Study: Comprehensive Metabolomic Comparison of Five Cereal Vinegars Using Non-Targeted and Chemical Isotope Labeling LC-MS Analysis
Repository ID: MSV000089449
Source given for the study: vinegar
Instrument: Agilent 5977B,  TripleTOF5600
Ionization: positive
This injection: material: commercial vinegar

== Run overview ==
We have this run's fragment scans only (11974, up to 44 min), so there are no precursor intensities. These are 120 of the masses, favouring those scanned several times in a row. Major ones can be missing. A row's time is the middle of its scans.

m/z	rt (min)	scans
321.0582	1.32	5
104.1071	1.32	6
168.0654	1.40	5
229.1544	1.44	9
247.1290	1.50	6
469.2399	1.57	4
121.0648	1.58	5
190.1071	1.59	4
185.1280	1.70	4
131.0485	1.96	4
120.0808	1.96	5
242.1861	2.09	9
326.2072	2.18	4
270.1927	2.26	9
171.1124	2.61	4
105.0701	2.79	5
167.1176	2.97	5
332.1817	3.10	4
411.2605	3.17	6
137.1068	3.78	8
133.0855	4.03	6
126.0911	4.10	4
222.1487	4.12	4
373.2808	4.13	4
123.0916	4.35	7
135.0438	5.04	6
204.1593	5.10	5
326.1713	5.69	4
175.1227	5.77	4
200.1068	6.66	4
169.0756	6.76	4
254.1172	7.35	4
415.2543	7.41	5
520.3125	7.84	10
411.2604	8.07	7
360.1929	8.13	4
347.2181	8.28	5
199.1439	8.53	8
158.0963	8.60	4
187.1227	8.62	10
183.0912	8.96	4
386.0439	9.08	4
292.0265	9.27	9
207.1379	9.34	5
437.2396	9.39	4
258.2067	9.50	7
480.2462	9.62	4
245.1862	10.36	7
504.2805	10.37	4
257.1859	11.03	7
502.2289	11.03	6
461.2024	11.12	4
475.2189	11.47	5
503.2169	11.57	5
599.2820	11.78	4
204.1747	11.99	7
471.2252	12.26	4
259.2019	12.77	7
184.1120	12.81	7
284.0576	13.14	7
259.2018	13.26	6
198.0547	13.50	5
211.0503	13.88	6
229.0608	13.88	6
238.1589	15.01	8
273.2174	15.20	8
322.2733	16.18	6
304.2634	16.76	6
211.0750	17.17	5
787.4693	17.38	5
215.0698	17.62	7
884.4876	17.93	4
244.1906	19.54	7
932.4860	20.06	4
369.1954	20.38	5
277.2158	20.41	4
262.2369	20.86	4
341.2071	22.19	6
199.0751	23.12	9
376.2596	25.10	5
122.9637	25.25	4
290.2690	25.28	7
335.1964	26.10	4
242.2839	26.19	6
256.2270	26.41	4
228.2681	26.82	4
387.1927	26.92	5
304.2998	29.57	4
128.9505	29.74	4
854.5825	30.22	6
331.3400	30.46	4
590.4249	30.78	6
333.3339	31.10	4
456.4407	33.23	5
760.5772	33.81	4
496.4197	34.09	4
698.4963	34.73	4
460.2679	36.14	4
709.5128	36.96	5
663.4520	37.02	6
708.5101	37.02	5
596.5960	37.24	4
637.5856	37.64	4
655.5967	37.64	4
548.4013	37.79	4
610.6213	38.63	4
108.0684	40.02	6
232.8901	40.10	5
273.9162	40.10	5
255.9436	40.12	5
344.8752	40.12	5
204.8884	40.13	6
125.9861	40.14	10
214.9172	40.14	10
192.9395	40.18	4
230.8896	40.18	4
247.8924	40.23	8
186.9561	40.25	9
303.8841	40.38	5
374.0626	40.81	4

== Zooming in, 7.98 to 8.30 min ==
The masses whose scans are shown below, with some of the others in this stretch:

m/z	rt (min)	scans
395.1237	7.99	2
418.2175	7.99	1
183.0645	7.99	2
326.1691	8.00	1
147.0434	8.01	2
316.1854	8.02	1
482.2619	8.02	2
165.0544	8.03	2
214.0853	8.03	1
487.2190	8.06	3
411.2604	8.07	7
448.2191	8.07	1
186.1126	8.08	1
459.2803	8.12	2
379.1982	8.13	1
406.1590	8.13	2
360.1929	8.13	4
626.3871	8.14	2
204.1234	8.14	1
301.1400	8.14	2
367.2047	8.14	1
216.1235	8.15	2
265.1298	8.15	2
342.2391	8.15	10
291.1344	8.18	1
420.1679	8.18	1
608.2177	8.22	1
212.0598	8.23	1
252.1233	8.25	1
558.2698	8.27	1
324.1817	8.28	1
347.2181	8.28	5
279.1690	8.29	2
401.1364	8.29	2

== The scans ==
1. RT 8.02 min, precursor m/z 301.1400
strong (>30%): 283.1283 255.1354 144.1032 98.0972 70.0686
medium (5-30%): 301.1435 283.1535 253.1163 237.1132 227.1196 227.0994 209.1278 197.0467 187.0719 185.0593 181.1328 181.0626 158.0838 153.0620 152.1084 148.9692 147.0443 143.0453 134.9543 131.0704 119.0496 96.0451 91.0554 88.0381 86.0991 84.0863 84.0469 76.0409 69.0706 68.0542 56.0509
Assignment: Tentative composition C13H21N2O6+.
Peak assignments: 69.0706 C5H9+; 91.0554 C7H7+; 96.0451 C5H6NO+; 98.0972 C6H12N+; 119.0496 C8H7O+ loss of C5H14N2O5; 131.0704 C6H11O3+ loss of C7H10N2O3; 143.0453 C5H7N2O3+ loss of C8H14O3; 144.1032 C7H14NO2+ loss of C6H7NO4; 147.0443 C9H7O2+; 181.1328 C10H17N2O+ loss of C3H4O5; 185.0593 C12H9O2+; 187.0719 C7H11N2O4+ loss of C6H10O2; 209.1278 C11H17N2O2+ loss of C2H4O4; 255.1354 C12H19N2O4+ loss of CH2O2; 283.1283 C13H19N2O5+ loss of H2O
Structure candidates for C13H20N2O6 [M+H]+, most likely first: CCOC(=O)C(C)CC(NC(=O)C1CCC(=O)N1)C(=O)O 19%; CCOC(=O)CC(C)C(NC(=O)C1CCC(=O)N1)C(=O)O 7%; something else 74%

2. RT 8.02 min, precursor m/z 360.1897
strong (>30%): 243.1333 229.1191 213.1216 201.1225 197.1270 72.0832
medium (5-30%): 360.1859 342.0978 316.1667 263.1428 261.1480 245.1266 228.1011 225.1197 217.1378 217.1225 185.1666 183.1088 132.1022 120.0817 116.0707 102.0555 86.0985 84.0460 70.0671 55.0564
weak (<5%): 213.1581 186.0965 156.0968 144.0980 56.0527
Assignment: Tentatively Pro-Pro-Phe, O=C(O)C(Cc1ccccc1)NC(=O)C1CCCN1C(=O)C1CCCN1 or a related isomer (C19H25N3O4, [M+H]+). This scan alone may not settle the call.
Peak assignments: 102.0555 C4H8NO2+; 116.0707 C5H10NO2+; 120.0817 C8H10N+; 132.1022 C6H14NO2+; 201.1225 C9H17N2O3+ loss of C10H9NO; 217.1225 C14H17O2+ loss of C5H9N3O2; 228.1011 C14H14NO2+ loss of C5H12N2O2; 229.1191 C10H17N2O4+ loss of C9H9N; 243.1333 C11H19N2O4+ loss of C8H7N; 261.1480 C16H21O3+ loss of C3H5N3O; 316.1667 C17H22N3O3+ loss of C2H4O

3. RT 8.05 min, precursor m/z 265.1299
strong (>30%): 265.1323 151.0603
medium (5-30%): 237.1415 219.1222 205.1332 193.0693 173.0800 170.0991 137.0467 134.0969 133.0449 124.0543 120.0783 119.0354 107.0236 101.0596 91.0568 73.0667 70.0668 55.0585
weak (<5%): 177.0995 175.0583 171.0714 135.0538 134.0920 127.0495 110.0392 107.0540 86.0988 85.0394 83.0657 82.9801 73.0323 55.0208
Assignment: Small ions: 134.0969 C9H12N+, 85.0394 C3H5N2O+. No formula scored well. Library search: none.

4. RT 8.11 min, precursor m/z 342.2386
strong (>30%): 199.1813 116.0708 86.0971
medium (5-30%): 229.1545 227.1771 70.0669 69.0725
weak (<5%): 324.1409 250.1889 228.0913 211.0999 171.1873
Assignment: Tentatively Ile-Ile-Pro, CCC(C)C(N)C(=O)NC(C(=O)N1CCCC1C(=O)O)C(C)CC or a related isomer (C17H31N3O4, [M+H]+). Likely class: Carboxylic acids and derivatives.
Peak assignments: 86.0971 C5H12N+; 116.0708 C5H10NO2+; 199.1813 C11H23N2O+ loss of C6H9NO3; 227.1771 C12H23N2O2+ loss of C5H9NO2; 229.1545 C11H21N2O3+ loss of C6H11NO
Structure candidates for C17H31N3O4 [M+H]+, most likely first: Ile-Ile-Pro, CCC(C)C(N)C(=O)NC(C(=O)N1CCCC1C(=O)O)C(C)CC 13%; Ile-Leu-Pro, CCC(C)C(N)C(=O)NC(CC(C)C)C(=O)N1CCCC1C(=O)O 8%; Leu-Ile-Pro, CCC(C)C(NC(=O)C(N)CC(C)C)C(=O)N1CCCC1C(=O)O 5%; Leu-Leu-Pro, CC(C)CC(N)C(=O)NC(CC(C)C)C(=O)N1CCCC1C(=O)O 5%; something else 69%

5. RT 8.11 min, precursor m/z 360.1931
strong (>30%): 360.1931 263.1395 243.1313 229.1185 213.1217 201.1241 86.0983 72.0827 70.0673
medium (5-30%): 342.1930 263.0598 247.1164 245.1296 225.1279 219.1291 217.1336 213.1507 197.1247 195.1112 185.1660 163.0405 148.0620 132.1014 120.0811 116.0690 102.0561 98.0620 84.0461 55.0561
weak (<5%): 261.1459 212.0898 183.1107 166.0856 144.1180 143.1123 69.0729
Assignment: Composition C19H26N3O4+; not identified further. This scan alone may not settle the call.

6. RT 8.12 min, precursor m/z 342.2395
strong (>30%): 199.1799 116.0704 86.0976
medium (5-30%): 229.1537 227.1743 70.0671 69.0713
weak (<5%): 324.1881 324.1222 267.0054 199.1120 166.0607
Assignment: Tentatively Ile-Ile-Pro, CCC(C)C(N)C(=O)NC(C(=O)N1CCCC1C(=O)O)C(C)CC or a related isomer (C17H31N3O4, [M+H]+). Likely class: Carboxylic acids and derivatives.
Peak assignments: 86.0976 C5H12N+; 116.0704 C5H10NO2+; 199.1799 C11H23N2O+ loss of C6H9NO3; 227.1743 C12H23N2O2+ loss of C5H9NO2; 229.1537 C11H21N2O3+ loss of C6H11NO
Structure candidates for C17H31N3O4 [M+H]+, most likely first: Ile-Ile-Pro, CCC(C)C(N)C(=O)NC(C(=O)N1CCCC1C(=O)O)C(C)CC 13%; Ile-Leu-Pro, CCC(C)C(N)C(=O)NC(CC(C)C)C(=O)N1CCCC1C(=O)O 8%; Leu-Ile-Pro, CCC(C)C(NC(=O)C(N)CC(C)C)C(=O)N1CCCC1C(=O)O 5%; Leu-Leu-Pro, CC(C)CC(N)C(=O)NC(CC(C)C)C(=O)N1CCCC1C(=O)O 5%; something else 69%

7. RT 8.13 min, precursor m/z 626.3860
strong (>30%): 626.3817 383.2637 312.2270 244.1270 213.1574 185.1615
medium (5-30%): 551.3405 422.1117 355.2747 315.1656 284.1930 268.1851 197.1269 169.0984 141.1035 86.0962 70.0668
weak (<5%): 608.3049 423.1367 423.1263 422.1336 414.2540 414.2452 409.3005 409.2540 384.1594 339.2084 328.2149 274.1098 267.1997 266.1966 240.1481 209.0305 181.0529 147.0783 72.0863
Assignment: Small ions: 141.1035 C7H13N2O+, 86.0962 C5H12N+. No formula scored well. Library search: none.

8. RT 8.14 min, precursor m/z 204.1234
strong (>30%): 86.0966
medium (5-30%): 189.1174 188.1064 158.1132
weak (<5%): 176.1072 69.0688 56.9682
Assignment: Tentative composition C9H18NO4+. This spectrum alone may not be enough to confirm it.
Peak assignments: 86.0966 C5H12N+ loss of C4H6O4

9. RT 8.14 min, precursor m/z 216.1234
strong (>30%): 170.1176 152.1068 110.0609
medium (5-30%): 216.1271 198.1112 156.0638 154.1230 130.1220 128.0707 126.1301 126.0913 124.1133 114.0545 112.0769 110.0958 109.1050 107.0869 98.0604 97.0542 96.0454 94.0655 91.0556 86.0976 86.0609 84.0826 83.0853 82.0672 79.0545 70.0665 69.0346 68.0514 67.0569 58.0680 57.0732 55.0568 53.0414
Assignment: Composition C10H18NO4+; not identified further.
Peak assignments: 69.0346 C4H5O+ loss of C6H13NO3; 79.0545 C6H7+ loss of C4H11NO4; 83.0853 C6H11+ loss of C4H7NO4; 86.0609 C4H8NO+ loss of C6H10O3; 86.0976 C5H12N+ loss of C5H6O4; 94.0655 C6H8N+ loss of C4H10O4; 96.0454 C5H6NO+ loss of C5H12O3; 98.0604 C5H8NO+ loss of C5H10O3; 110.0609 C6H8NO+ loss of C4H10O3; 110.0958 C7H12N+ loss of C3H6O4; 112.0769 C6H10NO+ loss of C4H8O3; 114.0545 C5H8NO2+ loss of C5H10O2; 124.1133 C8H14N+ loss of C2H4O4; 126.0913 C7H12NO+ loss of C3H6O3; 128.0707 C6H10NO2+ loss of C4H8O2; 130.1220 C7H16NO+ loss of C3H2O3; 152.1068 C9H14NO+ loss of CH2O2 + H2O; 154.1230 C9H16NO+ loss of CH2O3; 170.1176 C9H16NO2+ loss of CH2O2

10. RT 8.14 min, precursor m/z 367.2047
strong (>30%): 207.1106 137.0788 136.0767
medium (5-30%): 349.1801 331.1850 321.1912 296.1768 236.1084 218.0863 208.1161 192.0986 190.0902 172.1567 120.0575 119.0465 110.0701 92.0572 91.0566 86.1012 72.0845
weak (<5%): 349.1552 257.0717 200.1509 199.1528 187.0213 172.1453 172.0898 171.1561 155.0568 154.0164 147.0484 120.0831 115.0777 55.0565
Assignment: Tentatively Ala-Tyr-Leu, CC(C)CC(NC(=O)C(Cc1ccc(O)cc1)NC(=O)C(C)N)C(=O)O or a related isomer (C18H27N3O5, [M+H]+). What was isolated is the M+1 isotope of that ion.

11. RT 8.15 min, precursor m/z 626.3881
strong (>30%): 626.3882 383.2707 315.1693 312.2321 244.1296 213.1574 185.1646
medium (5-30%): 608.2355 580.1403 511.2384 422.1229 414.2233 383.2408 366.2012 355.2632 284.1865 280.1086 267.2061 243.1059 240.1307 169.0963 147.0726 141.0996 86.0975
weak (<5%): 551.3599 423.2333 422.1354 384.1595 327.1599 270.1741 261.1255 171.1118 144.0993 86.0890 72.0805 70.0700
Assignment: Small ions: 86.0975 C5H12N+, 72.0805 C4H10N+. No formula scored well. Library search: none.

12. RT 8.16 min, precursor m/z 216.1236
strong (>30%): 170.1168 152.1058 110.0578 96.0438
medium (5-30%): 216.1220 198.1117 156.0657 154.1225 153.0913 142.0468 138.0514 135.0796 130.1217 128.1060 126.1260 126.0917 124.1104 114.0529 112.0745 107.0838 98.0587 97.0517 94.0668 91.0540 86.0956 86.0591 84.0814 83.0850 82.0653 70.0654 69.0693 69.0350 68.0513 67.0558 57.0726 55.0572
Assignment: Mass differences fit C5H8O4 to 84.0814, C6H10O4 to 70.0654. Small ions: 86.0956 C5H12N+, 86.0591 C4H8NO+, 84.0814 C5H10N+, 83.0850 C6H11+, 82.0653 C5H8N+, 70.0654 C4H8N+, 69.0693 C5H9+. Commonly read as 84.0814 (lysine or pipecolate immonium), though other structures fit. No formula scored well. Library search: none.

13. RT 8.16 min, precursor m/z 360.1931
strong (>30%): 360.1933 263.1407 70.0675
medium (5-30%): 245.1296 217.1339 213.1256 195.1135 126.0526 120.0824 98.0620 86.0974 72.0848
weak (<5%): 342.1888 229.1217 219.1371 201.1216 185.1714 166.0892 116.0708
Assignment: [M+H]+ of C19H25N3O4; probably Pro-Pro-Phe, O=C(O)C(Cc1ccccc1)NC(=O)C1CCCN1C(=O)C1CCCN1 or a near isomer. Likely class: Polypeptides.
Peak assignments: 86.0974 C5H12N+; 195.1135 C10H15N2O2+ loss of C9H11NO2; 213.1256 C13H15N3+•; 217.1339 C13H17N2O+ loss of C6H9NO3; 229.1217 C15H17O2+ loss of C4H9N3O2; 245.1296 C14H17N2O2+ loss of C5H9NO2; 263.1407 C14H19N2O3+ loss of C5H7NO; 360.1933 precursor

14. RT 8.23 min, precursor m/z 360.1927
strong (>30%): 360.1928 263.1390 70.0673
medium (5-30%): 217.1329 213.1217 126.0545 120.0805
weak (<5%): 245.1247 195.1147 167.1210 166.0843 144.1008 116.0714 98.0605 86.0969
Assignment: Tentatively Pro-Pro-Phe, O=C(O)C(Cc1ccccc1)NC(=O)C1CCCN1C(=O)C1CCCN1 or a related isomer (C19H25N3O4, [M+H]+). Likely class: Polypeptides. This scan alone may not settle the call.
Peak assignments: 98.0605 C5H8NO+; 120.0805 C8H10N+; 126.0545 C6H8NO2+; 217.1329 C13H17N2O+ loss of C6H9NO3; 263.1390 C14H19N2O3+ loss of C5H7NO; 360.1928 precursor

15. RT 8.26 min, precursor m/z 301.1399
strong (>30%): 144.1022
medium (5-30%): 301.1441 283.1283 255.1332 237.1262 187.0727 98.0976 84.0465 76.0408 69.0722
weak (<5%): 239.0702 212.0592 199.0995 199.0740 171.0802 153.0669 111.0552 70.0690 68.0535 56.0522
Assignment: Likely formula C13H20N2O6 ([M+H]+, ion C13H21N2O6+).
Peak assignments: 98.0976 C6H12N+; 111.0552 C5H7N2O+ loss of C8H14O5; 144.1022 C7H14NO2+ loss of C6H7NO4; 187.0727 C7H11N2O4+ loss of C6H10O2; 255.1332 C12H19N2O4+ loss of CH2O2; 283.1283 C13H19N2O5+ loss of H2O

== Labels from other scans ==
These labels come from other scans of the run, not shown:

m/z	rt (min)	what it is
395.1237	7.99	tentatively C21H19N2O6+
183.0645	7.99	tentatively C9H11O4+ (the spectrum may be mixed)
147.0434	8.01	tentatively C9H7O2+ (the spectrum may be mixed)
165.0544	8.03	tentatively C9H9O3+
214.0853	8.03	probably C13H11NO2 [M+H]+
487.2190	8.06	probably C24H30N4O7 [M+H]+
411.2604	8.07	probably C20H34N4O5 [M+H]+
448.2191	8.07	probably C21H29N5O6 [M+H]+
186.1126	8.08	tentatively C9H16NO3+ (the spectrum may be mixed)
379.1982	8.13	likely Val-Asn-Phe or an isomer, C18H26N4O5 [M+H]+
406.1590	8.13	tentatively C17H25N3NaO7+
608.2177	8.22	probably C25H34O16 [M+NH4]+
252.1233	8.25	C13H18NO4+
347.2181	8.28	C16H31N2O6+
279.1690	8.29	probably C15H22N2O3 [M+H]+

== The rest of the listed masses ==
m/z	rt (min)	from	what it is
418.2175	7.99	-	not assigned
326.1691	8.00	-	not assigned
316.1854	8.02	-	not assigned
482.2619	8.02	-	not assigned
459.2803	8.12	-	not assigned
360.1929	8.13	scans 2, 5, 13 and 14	likely Pro-Pro-Phe or an isomer, C19H25N3O4 [M+H]+
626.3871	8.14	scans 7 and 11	not assigned
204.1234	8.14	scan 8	tentatively C9H18NO4+
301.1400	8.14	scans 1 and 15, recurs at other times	probably C13H20N2O6 [M+H]+ (perhaps background, or a peak's tail)
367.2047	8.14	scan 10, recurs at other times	perhaps an isotope peak of C18H28N3O5+ (perhaps background, or a peak's tail)
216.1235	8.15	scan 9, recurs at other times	C10H18NO4+ (perhaps background, or a peak's tail)
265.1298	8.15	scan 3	not assigned
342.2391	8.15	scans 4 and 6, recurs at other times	tentatively Ile-Ile-Pro or an isomer, C17H31N3O4 [M+H]+ (perhaps background, or a peak's tail)
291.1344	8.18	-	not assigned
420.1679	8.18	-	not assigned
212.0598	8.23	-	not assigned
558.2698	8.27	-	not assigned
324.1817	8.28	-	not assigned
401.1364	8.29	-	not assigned